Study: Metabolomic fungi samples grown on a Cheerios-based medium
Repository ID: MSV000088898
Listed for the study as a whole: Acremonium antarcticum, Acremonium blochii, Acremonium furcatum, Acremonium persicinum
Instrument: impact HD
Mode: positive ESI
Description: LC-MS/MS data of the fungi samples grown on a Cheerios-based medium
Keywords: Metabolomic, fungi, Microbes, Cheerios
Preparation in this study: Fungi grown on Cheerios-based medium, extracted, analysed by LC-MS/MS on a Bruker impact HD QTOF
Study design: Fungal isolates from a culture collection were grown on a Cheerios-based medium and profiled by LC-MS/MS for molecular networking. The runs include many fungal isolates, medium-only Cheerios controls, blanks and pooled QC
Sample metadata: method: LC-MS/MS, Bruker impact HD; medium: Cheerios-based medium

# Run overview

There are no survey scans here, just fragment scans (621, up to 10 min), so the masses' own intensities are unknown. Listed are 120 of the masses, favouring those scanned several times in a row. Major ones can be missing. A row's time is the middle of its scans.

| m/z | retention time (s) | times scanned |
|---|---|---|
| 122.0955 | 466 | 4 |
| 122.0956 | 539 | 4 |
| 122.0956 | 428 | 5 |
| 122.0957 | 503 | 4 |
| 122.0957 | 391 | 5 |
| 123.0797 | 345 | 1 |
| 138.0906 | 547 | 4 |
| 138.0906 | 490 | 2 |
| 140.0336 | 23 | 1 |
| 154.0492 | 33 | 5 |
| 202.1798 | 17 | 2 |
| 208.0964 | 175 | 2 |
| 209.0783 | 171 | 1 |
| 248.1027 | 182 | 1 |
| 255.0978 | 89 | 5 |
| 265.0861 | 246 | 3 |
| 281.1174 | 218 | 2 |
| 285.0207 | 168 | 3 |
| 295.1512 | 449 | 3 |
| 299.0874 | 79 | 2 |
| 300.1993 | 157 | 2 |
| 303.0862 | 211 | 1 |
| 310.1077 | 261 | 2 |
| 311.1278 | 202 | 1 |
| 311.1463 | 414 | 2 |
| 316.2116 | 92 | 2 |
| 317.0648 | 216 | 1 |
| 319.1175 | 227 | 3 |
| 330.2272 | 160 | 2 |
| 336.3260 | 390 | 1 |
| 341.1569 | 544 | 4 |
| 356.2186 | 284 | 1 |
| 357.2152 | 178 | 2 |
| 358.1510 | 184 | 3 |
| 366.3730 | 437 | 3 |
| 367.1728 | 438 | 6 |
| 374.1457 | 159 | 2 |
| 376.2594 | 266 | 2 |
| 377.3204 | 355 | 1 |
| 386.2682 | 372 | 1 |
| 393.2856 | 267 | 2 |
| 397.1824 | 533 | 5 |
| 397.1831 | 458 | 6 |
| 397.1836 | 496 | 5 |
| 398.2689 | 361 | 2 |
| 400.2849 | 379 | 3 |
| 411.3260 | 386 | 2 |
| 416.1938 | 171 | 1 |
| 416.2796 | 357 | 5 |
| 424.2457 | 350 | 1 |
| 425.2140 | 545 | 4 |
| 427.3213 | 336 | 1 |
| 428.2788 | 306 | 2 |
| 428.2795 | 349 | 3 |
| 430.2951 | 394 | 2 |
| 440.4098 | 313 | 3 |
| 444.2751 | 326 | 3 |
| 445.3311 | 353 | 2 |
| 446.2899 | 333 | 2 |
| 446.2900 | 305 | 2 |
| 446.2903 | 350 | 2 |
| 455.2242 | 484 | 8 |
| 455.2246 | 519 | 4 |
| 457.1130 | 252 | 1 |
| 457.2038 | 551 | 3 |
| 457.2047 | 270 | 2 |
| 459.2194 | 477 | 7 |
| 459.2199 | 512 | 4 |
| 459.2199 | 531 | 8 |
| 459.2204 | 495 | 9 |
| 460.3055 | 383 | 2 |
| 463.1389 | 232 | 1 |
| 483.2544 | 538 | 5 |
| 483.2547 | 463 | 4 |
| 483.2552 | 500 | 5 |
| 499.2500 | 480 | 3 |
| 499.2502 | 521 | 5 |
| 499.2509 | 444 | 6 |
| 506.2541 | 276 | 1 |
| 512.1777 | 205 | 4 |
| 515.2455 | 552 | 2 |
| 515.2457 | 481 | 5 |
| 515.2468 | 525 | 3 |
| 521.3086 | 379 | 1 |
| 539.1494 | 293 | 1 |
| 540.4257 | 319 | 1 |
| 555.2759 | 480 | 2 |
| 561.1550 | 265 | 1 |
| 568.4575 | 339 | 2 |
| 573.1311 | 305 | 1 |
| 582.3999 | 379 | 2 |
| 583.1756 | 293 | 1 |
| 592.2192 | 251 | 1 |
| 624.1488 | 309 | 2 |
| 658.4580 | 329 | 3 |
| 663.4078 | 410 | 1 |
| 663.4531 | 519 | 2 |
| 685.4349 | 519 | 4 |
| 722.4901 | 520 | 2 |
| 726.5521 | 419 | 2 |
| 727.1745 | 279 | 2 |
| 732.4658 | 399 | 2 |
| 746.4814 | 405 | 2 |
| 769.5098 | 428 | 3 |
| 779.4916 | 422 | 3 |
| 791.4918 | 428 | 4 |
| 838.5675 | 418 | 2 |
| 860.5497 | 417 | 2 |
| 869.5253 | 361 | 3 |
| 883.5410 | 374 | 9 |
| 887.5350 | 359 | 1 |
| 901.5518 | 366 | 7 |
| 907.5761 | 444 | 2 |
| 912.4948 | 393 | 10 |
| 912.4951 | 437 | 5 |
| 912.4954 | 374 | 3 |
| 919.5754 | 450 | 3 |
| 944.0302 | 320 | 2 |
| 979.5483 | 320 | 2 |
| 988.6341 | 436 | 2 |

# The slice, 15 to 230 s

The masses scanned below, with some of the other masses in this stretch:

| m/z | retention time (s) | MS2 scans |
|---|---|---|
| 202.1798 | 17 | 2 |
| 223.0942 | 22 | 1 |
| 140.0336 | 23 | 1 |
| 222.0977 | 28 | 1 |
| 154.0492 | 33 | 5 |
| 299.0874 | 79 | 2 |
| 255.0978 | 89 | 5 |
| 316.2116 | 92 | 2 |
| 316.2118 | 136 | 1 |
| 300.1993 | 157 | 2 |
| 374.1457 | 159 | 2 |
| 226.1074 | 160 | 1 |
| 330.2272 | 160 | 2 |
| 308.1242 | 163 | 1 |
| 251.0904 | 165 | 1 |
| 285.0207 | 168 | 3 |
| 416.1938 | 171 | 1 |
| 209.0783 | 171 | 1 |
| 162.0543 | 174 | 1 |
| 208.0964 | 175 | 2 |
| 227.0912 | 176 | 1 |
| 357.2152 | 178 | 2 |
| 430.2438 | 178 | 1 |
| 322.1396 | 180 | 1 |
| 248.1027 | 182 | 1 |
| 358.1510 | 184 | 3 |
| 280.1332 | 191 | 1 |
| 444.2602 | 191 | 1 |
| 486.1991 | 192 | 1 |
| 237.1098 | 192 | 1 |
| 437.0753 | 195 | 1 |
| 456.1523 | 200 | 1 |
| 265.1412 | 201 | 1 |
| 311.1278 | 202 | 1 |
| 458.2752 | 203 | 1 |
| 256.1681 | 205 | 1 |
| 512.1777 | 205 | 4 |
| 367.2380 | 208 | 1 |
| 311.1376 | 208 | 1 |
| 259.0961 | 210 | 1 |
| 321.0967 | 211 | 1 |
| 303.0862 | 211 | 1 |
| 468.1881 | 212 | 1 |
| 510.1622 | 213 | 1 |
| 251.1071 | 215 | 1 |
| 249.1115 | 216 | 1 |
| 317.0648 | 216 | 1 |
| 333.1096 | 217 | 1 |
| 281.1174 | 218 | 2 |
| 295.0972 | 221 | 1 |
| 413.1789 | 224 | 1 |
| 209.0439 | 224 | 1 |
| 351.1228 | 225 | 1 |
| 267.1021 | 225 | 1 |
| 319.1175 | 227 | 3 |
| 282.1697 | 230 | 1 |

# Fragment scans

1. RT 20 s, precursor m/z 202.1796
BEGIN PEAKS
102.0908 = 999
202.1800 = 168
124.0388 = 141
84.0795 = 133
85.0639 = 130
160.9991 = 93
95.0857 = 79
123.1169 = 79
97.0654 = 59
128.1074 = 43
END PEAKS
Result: [M+H]+ of C11H23NO2, probably 4-Hydroxy-1-(2-hydroxyethyl)-2,2,6,6-tetramethylpiperidine, CC1(C)CC(O)CC(C)(C)N1CCO. (p = 0.75). Class: Piperidines.
Peak assignments: 84.0795: C5H10N+ tetrahydropyridinium (piperidine type); 85.0639: C5H9O+; 95.0857: C7H11+; 97.0654: C6H9O+; 102.0908: C5H12NO+; 123.1169: C9H15+; 128.1074: C7H14NO+; 202.1800: precursor
Candidates for C11H23NO2 [M+H]+, with the chance of each: 4-Hydroxy-1-(2-hydroxyethyl)-2,2,6,6-tetramethylpiperidine, CC1(C)CC(O)CC(C)(C)N1CCO (75%); 1-hydroxy-2,2,6-trimethyl-6-propylpiperidin-4-ol, CCCC1(C)CC(O)CC(C)(C)N1O (3%); none of these (22%)

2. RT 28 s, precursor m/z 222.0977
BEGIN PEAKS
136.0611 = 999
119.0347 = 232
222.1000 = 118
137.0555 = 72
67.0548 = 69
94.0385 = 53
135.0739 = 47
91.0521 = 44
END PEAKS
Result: Tentative composition C9H12N5O2+. (p = 0.74).
Peak assignments: 67.0548: C5H7+; 119.0347: C5H3N4+; 136.0611: C5H6N5+; 222.1000: precursor
Candidates for C9H11N5O2 [M+H]+, with the chance of each: CCOC(=O)Cn1cnc(N)c2ncnc1-2 (14%); Albucidin, Nc1ncnc2c1ncn2C1CC(CO)O1 (4%); none of these (82%)

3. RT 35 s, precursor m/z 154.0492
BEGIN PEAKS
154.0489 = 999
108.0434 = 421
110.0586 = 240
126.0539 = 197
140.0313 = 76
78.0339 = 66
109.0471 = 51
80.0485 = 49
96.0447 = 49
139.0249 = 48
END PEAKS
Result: Ion C7H8NO3+, likely [M+H]+ of C7H7NO3; structure open. (p = 0.98).
Peak assignments: 78.0339: C5H4N+; 80.0485: C5H6N+; 96.0447: C5H6NO+; 108.0434: C6H6NO+; 126.0539: C6H8NO2+; 139.0249: C6H5NO3+•; 154.0489: precursor
Candidates for C7H7NO3 [M+H]+, with the chance of each: 1-Methyl-6-oxo-1,6-dihydropyridine-3-carboxylic acid, Cn1cc(C(=O)O)ccc1=O (18%); none of these (82%)

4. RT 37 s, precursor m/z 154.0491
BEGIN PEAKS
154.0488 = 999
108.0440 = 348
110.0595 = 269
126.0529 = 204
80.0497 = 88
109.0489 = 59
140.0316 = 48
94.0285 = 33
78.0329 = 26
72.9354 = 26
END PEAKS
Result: Ion C7H8NO3+, likely [M+H]+ of C7H7NO3; structure open. A better scan would help confirm this. (p = 0.81).
Peak assignments: 78.0329: C5H4N+; 80.0497: C5H6N+; 94.0285: C5H4NO+; 108.0440: C6H6NO+; 110.0595: C6H8NO+; 154.0488: precursor
Candidates for C7H7NO3 [M+H]+, with the chance of each: 5-Aminosalicylic acid, Nc1ccc(O)c(C(=O)O)c1 (23%); none of these (77%)

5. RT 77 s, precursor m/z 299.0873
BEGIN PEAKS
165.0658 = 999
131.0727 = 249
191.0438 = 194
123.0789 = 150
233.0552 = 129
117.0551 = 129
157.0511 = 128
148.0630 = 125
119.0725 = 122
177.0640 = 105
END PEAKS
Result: Ion C12H15N2O7+, likely [M+H]+ of C12H14N2O7; structure open. (p = 0.79).
Peak assignments: 117.0551: C5H9O3+; 119.0725: C8H9N+•; 131.0727: C9H9N+•; 148.0630: C8H8N2O+•; 157.0511: C10H7NO+•; 165.0658: C8H9N2O2+; 191.0438: C9H7N2O3+; 233.0552: C11H9N2O4+
Candidates for C12H14N2O7 [M+H]+, with the chance of each: COC(=O)C(=O)NC(CO)C(O)c1ccc([N+](=O)[O-])cc1 (9%); O=C(O)CC(=O)NC(CO)C(O)c1ccc([N+](=O)[O-])cc1 (in silico) (7%); none of these (84%)

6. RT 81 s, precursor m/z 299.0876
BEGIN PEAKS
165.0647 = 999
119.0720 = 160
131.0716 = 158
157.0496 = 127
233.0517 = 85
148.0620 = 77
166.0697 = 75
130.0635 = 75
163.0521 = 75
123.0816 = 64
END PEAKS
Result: Ion C12H15N2O7+, likely [M+H]+ of C12H14N2O7; structure open. (p = 0.79).
Peak assignments: 119.0720: C8H9N+•; 131.0716: C9H9N+•; 157.0496: C7H9O4+; 165.0647: C8H9N2O2+
Candidates for C12H14N2O7 [M+H]+, with the chance of each: COC(=O)C(=O)NC(CO)C(O)c1ccc([N+](=O)[O-])cc1 (9%); O=C(O)CC(=O)NC(CO)C(O)c1ccc([N+](=O)[O-])cc1 (in silico) (7%); none of these (84%)

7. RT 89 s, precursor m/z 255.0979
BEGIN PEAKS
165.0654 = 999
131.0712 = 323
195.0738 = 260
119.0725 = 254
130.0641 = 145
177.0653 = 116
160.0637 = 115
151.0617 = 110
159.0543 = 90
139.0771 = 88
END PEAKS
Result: Composition C11H15N2O5+; not identified further. (p = 1.00). Class: Benzene and substituted derivatives.
Peak assignments: 119.0725: C8H9N+•; 130.0641: C9H8N+; 151.0617: C8H9NO2+•; 159.0543: C9H7N2O+; 165.0654: C8H9N2O2+; 177.0653: C9H9N2O2+

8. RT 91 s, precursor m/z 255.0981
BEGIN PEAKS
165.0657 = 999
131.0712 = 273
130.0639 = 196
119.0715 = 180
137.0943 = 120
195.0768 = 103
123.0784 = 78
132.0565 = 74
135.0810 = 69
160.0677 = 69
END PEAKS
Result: Mass differences fit C2H4O2 to 195.0768. Low-mass fragments fit 130.0639 C9H8N+. Possible markers: 130.0639 (indole methylene). Ranked ion formulas (unconfirmed): C11H15N2O5+ 0.14. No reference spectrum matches.

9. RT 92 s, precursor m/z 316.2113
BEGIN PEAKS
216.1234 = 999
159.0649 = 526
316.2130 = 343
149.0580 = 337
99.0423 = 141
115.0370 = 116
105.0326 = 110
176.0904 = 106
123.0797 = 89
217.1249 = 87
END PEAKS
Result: Composition C16H30NO5+; not identified further. A better scan would help confirm this.

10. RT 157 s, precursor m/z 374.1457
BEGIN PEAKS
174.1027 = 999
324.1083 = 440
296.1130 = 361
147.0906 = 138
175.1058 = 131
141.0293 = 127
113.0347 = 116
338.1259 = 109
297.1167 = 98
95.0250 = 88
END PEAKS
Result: Tentative composition C17H20N5O5+. (p = 0.61).
Peak assignments: 113.0347: C4H5N2O2+; 141.0293: C5H5N2O3+; 147.0906: C9H11N2+; 174.1027: C10H12N3+; 296.1130: C15H14N5O2+; 324.1083: C16H14N5O3+

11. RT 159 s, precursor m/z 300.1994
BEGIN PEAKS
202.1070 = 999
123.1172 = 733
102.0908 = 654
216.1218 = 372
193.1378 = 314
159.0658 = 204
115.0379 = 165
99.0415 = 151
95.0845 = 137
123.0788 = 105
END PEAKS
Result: Probably not a sample metabolite as such: magnesium adduct ion, MgC12H31NO4Na+. (p = 0.56)

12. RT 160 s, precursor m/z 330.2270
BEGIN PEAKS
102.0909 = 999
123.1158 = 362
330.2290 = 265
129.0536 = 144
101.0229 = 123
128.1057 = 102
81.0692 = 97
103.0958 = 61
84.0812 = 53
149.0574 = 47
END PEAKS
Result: Ion C17H32NO5+, likely [M+H]+ of C17H31NO5; structure open. (p = 0.89).
Peak assignments: 81.0692: C6H9+; 84.0812: C5H10N+; 101.0229: C4H5O3+; 102.0909: C5H12NO+; 123.1158: C9H15+; 128.1057: C7H14NO+; 129.0536: C6H9O3+; 330.2290: precursor
Candidates for C17H31NO5 [M+H]+, with the chance of each: CCOC(=O)CCC(=O)OC1CC(C)(C)N(CCO)C(C)(C)C1 (in silico) (20%); CCOC(=O)CCC(=O)OC(C)N1C(C)(C)CC(O)CC1(C)C (3%); none of these (77%)

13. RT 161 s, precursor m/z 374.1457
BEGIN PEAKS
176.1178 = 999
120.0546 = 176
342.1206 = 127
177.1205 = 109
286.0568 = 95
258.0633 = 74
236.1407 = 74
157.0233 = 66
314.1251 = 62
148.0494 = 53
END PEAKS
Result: Low-mass fragments fit 120.0546 C6H6N3+. Ranked ion formulas (unconfirmed): C17H20N5O5+ 0.30. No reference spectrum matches.

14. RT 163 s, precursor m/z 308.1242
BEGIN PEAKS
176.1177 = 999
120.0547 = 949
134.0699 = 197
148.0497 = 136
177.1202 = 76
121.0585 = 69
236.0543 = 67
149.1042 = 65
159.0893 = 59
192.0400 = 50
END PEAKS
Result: Ranked ion formulas (unconfirmed): C14H18N3O5+ 0.58. If right, neutral C14H17N3O5, [M+H]+. Assuming C14H18N3O5+: assigned ions: 236.0543 C11H10NO5+, 192.0400 C8H6N3O3+, 176.1177 C10H14N3+, 148.0497 C7H6N3O+, 134.0699 C7H8N3+, 120.0547 C6H6N3+. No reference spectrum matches.

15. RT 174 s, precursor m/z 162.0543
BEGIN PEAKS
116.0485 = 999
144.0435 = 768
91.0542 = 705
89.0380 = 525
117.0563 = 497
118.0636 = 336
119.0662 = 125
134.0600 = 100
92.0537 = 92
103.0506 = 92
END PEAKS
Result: Ion C9H8NO2+, likely [M+H]+ of C9H7NO2; structure open. (p = 0.95).
Peak assignments: 89.0380: C7H5+; 91.0542: C7H7+; 116.0485: C8H6N+; 117.0563: C8H7N+•; 134.0600: C8H8NO+; 144.0435: C9H6NO+

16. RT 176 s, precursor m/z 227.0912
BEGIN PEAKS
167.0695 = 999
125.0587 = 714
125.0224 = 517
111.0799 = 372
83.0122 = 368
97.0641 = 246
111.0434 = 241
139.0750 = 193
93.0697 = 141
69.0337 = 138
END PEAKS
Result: Ion C11H15O5+, likely [M+H]+ of C11H14O5; structure open. (p = 0.99).
Peak assignments: 69.0337: C4H5O+; 83.0122: C4H3O2+; 93.0697: C7H9+; 97.0641: C6H9O+; 111.0434: C6H7O2+; 111.0799: C7H11O+; 125.0224: C6H5O3+; 125.0587: C7H9O2+; 139.0750: C8H11O2+; 167.0695: C9H11O3+
Candidates for C11H14O5 [M+H]+, with the chance of each: Ampelopyrone, CC(=O)OC(C)Cc1cc(O)c(C)c(=O)o1 (44%); none of these (56%)

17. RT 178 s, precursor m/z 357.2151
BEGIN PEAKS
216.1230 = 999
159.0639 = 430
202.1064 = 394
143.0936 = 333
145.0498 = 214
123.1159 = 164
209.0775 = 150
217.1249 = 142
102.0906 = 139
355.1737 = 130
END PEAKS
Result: Probably not a sample metabolite as such: magnesium adduct ion, MgC17H34N2O2Cl+. (p = 0.51)

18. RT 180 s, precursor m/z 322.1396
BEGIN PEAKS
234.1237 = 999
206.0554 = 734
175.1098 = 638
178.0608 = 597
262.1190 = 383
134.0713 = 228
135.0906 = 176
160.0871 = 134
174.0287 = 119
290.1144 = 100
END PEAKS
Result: Ion C15H20N3O5+, likely [M+H]+ of C15H19N3O5; structure open. (p = 0.78).
Peak assignments: 134.0713: C7H8N3+; 135.0906: C8H11N2+; 160.0871: C9H10N3+; 175.1098: C10H13N3+•; 178.0608: C8H8N3O2+; 206.0554: C9H8N3O3+; 234.1237: C12H16N3O2+
Candidates for C15H19N3O5 [M+H]+, with the chance of each: Carboquone, COC(COC(N)=O)C1=C(N2CC2)C(=O)C(C)=C(N2CC2)C1=O (25%); none of these (75%)

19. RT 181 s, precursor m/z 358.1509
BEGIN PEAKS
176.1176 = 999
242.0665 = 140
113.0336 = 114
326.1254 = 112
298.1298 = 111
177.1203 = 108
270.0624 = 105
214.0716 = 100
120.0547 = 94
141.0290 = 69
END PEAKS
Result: Mass differences fit C2H4O2 to 298.1298. Low-mass fragments fit 141.0290 C5H5N2O3+, 120.0547 C6H6N3+, 113.0336 C4H5N2O2+. Ranked ion formulas (unconfirmed): C17H20N5O4+ 0.34. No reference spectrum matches.

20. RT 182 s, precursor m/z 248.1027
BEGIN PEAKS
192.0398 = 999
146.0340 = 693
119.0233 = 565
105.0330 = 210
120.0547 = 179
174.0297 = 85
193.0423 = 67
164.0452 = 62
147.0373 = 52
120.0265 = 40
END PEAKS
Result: Ion C12H14N3O3+, likely [M+H]+ of C12H13N3O3; structure open. (p = 0.87).
Peak assignments: 105.0330: C7H5O+; 120.0547: C6H6N3+; 146.0340: C7H4N3O+; 164.0452: C7H6N3O2+; 192.0398: C8H6N3O3+

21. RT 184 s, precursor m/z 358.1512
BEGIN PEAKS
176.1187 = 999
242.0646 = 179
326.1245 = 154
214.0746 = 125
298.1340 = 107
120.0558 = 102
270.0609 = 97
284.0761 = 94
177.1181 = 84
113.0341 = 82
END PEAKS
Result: Mass differences fit CH4O to 326.1245. Low-mass fragments fit 113.0341 C4H5N2O2+. Ranked ion formulas (unconfirmed): C17H20N5O4+ 0.10. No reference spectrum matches.

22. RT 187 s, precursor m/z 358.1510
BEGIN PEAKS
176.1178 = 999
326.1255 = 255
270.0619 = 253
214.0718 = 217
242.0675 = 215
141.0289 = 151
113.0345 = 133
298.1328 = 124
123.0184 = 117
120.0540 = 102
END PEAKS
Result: Low-mass fragments fit 141.0289 C5H5N2O3+, 123.0184 C5H3N2O2+, 113.0345 C4H5N2O2+. Ranked ion formulas (unconfirmed): C17H20N5O4+ 0.24. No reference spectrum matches.

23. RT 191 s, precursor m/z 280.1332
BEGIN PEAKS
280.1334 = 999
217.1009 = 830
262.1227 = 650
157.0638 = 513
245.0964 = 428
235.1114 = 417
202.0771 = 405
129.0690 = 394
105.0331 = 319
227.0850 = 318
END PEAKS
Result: Ion C18H18NO2+, likely [M+H]+ of C18H17NO2; structure open. (p = 0.89).
Peak assignments: 105.0331: C7H5O+; 129.0690: C10H9+; 157.0638: C11H9O+; 202.0771: C16H10+•; 217.1009: C17H13+; 227.0850: C18H11+; 235.1114: C17H15O+; 262.1227: C18H16NO+; 280.1334: precursor

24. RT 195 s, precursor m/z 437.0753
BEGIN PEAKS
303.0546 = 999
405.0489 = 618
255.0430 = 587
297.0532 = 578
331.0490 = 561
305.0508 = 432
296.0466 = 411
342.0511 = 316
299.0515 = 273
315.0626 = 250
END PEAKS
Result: Mass differences fit CH4O to 405.0489. Ranked ion formulas (unconfirmed): C17H17N4O8S+ 0.14. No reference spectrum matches.

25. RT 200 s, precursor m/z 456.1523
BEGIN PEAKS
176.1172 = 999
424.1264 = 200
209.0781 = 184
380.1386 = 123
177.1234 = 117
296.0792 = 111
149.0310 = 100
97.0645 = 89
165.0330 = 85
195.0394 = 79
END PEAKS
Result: Low-mass fragments fit 97.0645 C6H9O+. Formula: undetermined. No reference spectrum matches.

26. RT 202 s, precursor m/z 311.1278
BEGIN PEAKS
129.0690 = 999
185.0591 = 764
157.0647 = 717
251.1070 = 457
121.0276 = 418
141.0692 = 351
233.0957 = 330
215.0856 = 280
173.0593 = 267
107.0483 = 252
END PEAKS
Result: Composition C19H19O4+; not identified further. (p = 0.98).
Peak assignments: 107.0483: C7H7O+; 121.0276: C7H5O2+; 129.0690: C10H9+; 141.0692: C11H9+; 157.0647: C11H9O+; 173.0593: C11H9O2+; 185.0591: C12H9O2+; 215.0856: C17H11+; 233.0957: C17H13O+

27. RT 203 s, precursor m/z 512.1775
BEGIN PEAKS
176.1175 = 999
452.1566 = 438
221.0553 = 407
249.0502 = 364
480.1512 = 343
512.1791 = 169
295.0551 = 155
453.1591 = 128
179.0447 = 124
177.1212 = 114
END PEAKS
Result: Mass differences fit CH4O to 480.1512, C2H4O2 to 452.1566. Formula: undetermined. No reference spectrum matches.

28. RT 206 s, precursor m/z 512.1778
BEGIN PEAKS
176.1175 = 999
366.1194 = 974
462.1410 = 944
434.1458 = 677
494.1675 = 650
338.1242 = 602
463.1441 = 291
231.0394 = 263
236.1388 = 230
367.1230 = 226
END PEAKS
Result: Mass differences fit C6H10O4 to 366.1194. Formula: undetermined. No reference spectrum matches.

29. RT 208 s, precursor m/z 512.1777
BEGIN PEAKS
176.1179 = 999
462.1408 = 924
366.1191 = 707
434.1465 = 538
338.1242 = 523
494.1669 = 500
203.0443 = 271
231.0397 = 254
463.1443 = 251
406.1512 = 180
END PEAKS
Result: Mass differences fit H2O to 494.1669, C6H10O4 to 366.1191. Formula: undetermined. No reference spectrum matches.

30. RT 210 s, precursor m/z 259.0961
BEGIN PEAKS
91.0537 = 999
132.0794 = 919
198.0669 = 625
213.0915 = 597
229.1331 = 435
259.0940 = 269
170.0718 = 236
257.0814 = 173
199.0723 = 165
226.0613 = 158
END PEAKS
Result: Composition C15H15O4+; not identified further.

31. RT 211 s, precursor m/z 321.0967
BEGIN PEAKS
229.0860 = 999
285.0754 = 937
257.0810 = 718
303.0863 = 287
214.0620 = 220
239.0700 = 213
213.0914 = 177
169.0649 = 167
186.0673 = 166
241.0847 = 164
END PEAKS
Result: Ion C16H17O7+, likely [M+H]+ of C16H16O7; structure open. (p = 0.99).
Peak assignments: 169.0649: C12H9O+; 186.0673: C12H10O2+•; 214.0620: C13H10O3+•; 229.0860: C14H13O3+; 239.0700: C15H11O3+; 241.0847: C15H13O3+; 257.0810: C15H13O4+; 285.0754: C16H13O5+; 303.0863: C16H15O6+
Candidates for C16H16O7 [M+H]+, with the chance of each: barceloneic acid A, COc1cc(O)c(Oc2cc(C)cc(O)c2C(=O)O)c(CO)c1 (28%); Dactylariol, COc1cc(O)c2c(c1)C(=O)C1=C(CC(O)C(C)(O)C1O)C2=O (5%); none of these (67%)

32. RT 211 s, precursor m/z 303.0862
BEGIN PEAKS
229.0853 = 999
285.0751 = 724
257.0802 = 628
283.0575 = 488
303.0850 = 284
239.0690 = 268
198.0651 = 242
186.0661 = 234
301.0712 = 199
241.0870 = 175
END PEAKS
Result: Elutes with scan 31, and together they fit one molecule, C16H16O7, as [M+H]+ there and [M+H-H2O]+ here. That would make the ion C16H15O6+.
Peak assignments: 186.0661: C12H10O2+•; 229.0853: C14H13O3+; 239.0690: C15H11O3+; 257.0802: C15H13O4+; 285.0751: C16H13O5+; 303.0850: precursor
Candidates for C16H14O6 [M+H]+, with the chance of each: Botryorhodine D, Cc1cc(O)cc2c1Oc1c(CO)c(O)cc(C)c1C(=O)O2 (19%); none of these (81%)

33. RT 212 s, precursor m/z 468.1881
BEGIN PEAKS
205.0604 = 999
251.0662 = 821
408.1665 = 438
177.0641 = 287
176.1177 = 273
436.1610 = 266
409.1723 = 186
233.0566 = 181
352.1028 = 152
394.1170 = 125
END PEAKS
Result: Mass differences fit CH4O to 436.1610, C2H4O2 to 408.1665. Formula: undetermined. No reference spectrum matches.

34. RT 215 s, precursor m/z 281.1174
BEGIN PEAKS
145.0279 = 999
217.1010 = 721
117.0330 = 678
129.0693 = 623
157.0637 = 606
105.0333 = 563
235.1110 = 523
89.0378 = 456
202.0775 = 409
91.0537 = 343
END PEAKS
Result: Composition C18H17O3+; not identified further. (p = 1.00).
Peak assignments: 89.0378: C7H5+; 91.0537: C7H7+; 105.0333: C7H5O+; 117.0330: C8H5O+; 129.0693: C10H9+; 145.0279: C9H5O2+; 157.0637: C11H9O+; 202.0775: C16H10+•; 217.1010: C17H13+; 235.1110: C17H15O+

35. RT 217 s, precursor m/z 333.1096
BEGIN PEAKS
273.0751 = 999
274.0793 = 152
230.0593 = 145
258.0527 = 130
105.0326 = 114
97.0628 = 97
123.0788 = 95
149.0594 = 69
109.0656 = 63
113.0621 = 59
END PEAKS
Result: Tentative composition C19H18NaO4+. Another ion of the same compound would help confirm this. Some main peaks are unassigned, so the spectrum may be mixed.

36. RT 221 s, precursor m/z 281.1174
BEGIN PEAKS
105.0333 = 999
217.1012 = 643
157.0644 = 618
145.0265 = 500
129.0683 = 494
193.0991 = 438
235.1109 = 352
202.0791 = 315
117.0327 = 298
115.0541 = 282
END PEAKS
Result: Ion C18H17O3+, likely [M+H]+ of C18H16O3; structure open. (p = 0.96).
Peak assignments: 105.0333: C7H5O+; 115.0541: C9H7+; 117.0327: C8H5O+; 157.0644: C11H9O+; 217.1012: C17H13+; 235.1109: C17H15O+

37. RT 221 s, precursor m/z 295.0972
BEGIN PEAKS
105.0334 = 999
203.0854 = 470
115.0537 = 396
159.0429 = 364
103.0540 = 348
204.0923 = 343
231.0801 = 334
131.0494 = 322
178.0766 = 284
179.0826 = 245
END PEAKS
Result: Composition C18H15O4+; not identified further. (p = 0.96).
Peak assignments: 103.0540: C8H7+; 105.0334: C7H5O+; 115.0537: C9H7+; 131.0494: C9H7O+; 159.0429: C10H7O2+; 178.0766: C14H10+•; 203.0854: C16H11+; 204.0923: C16H12+•; 231.0801: C17H11O+

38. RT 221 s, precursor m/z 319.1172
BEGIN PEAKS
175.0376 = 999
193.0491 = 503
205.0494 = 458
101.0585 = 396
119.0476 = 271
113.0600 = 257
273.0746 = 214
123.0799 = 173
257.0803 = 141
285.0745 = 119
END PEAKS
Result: Ion C17H19O6+, likely [M+H]+ of C17H18O6; structure open. (p = 0.93).
Peak assignments: 101.0585: C5H9O2+; 113.0600: C6H9O2+; 175.0376: C10H7O3+; 193.0491: C10H9O4+; 205.0494: C11H9O4+; 257.0803: C15H13O4+; 273.0746: C15H13O5+; 285.0745: C16H13O5+
Candidates for C17H18O6 [M+H]+, with the chance of each: CC(=CCc1c(O)c2c(c(C)c1C=O)COC2=O)CCC(=O)O (21%); Mycochromenic acid, COc1c(C)c2c(c3c1C=CC(C)(CCC(=O)O)O3)C(=O)OC2 (3%); COc1cc2c(c3c1C=CC(C(C)CCC(=O)O)O3)C(=O)OC2 (3%); none of these (73%)

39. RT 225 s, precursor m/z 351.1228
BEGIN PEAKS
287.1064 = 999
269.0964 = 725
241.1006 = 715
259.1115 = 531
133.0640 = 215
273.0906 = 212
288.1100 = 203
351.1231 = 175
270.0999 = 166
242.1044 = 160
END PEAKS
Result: Ion C21H19O5+, likely [M+H]+ of C21H18O5; structure open. (p = 0.91).
Peak assignments: 133.0640: C9H9O+; 241.1006: C19H13+; 259.1115: C19H15O+; 273.0906: C19H13O2+; 287.1064: C20H15O2+; 351.1231: precursor

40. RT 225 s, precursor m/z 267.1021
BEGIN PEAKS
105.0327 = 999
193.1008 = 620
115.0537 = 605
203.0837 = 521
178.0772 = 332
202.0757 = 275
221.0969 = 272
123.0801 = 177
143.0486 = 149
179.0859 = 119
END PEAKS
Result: Composition C17H15O3+; not identified further. (p = 0.98).
Peak assignments: 105.0327: C7H5O+; 115.0537: C9H7+; 143.0486: C10H7O+; 178.0772: C14H10+•; 193.1008: C15H13+

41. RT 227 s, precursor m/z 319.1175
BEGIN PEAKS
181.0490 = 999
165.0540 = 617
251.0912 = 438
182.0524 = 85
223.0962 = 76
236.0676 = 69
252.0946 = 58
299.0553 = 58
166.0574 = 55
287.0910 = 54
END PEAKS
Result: Putatively Dechlorogriseofulvin (C17H18O6, [M+H]+): COC1=CC(=O)CC(C)C12Oc1cc(OC)cc(OC)c1C2=O.
Peak assignments: 165.0540: C9H9O3+; 181.0490: C9H9O4+; 223.0962: C12H15O4+; 251.0912: C13H15O5+; 287.0910: C16H15O5+

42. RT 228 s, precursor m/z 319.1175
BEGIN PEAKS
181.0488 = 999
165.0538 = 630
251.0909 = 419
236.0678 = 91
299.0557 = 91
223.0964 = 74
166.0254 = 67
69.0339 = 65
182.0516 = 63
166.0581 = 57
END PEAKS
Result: Level 2: Dechlorogriseofulvin | C17H18O6 | [M+H]+ | COC1=CC(=O)CC(C)C12Oc1cc(OC)cc(OC)c1C2=O. (Organoheterocyclic compounds / Benzofurans).
Peak assignments: 165.0538: C9H9O3+; 181.0488: C9H9O4+; 223.0964: C12H15O4+; 251.0909: C13H15O5+

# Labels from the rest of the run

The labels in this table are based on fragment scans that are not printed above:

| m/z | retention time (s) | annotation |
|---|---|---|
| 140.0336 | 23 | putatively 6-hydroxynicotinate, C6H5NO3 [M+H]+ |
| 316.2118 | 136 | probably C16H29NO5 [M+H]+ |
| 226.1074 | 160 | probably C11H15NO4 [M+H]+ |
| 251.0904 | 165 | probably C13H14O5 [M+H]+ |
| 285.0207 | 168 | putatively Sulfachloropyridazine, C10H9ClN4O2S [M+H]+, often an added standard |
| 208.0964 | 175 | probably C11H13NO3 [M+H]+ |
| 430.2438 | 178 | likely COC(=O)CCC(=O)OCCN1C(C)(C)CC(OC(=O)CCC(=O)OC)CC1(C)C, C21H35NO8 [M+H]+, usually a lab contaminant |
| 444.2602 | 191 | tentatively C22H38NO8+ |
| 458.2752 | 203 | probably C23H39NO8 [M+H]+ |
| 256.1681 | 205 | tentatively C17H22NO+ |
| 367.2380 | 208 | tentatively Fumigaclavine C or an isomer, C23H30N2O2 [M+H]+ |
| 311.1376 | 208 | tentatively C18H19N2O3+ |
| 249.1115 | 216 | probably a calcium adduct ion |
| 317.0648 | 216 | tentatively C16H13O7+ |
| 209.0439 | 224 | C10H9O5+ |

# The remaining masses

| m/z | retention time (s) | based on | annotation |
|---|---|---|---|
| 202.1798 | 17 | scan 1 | likely 4-Hydroxy-1-(2-hydroxyethyl)-2,2,6,6-tetramethylpiperidine, C11H23NO2 [M+H]+, usually a lab contaminant |
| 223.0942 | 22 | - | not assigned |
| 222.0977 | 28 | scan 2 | tentatively C9H12N5O2+ |
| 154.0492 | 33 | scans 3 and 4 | probably C7H7NO3 [M+H]+ |
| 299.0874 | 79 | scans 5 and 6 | probably C12H14N2O7 [M+H]+ |
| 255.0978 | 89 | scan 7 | C11H15N2O5+ |
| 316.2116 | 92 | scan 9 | probably C16H30NO5+ |
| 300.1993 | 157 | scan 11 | probably a magnesium adduct ion |
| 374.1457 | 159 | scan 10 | tentatively C17H20N5O5+ |
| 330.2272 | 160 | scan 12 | probably C17H31NO5 [M+H]+ |
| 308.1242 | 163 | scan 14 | not assigned |
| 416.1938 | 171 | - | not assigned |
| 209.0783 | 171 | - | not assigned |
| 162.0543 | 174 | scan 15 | probably C9H7NO2 [M+H]+ |
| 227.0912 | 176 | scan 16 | probably C11H14O5 [M+H]+ |
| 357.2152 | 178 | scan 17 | probably a magnesium adduct ion |
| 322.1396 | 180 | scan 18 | probably C15H19N3O5 [M+H]+ |
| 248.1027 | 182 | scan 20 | probably C12H13N3O3 [M+H]+ |
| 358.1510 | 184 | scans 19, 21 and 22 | not assigned |
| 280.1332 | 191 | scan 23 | probably C18H17NO2 [M+H]+ |
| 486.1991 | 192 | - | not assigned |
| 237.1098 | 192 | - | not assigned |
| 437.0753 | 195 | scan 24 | not assigned |
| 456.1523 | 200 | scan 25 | not assigned |
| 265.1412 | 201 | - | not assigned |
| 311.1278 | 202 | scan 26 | C19H19O4+ |
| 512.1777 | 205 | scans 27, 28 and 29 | not assigned |
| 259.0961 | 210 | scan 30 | probably C15H15O4+ |
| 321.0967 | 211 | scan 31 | probably C16H16O7 [M+H]+ |
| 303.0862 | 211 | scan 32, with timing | probably [M+H-H2O]+ of the molecule that gives 321.0967 (C16H16O7) |
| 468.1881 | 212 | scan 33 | not assigned |
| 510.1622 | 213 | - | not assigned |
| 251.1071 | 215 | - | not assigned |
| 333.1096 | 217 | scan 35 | tentatively C19H18NaO4+ (the spectrum may be mixed) |
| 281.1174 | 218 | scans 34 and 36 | probably C18H16O3 [M+H]+ |
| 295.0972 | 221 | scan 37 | C18H15O4+ |
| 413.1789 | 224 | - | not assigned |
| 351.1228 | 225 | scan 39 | probably C21H18O5 [M+H]+ |
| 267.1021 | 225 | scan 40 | C17H15O3+ |
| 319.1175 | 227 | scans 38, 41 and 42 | putatively Dechlorogriseofulvin, C17H18O6 [M+H]+ |
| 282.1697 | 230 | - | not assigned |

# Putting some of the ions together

- At 211 s, 2 masses probably come from one molecule, C16H16O7: 321.0967 [M+H]+ and 303.0862 [M+H-H2O]+.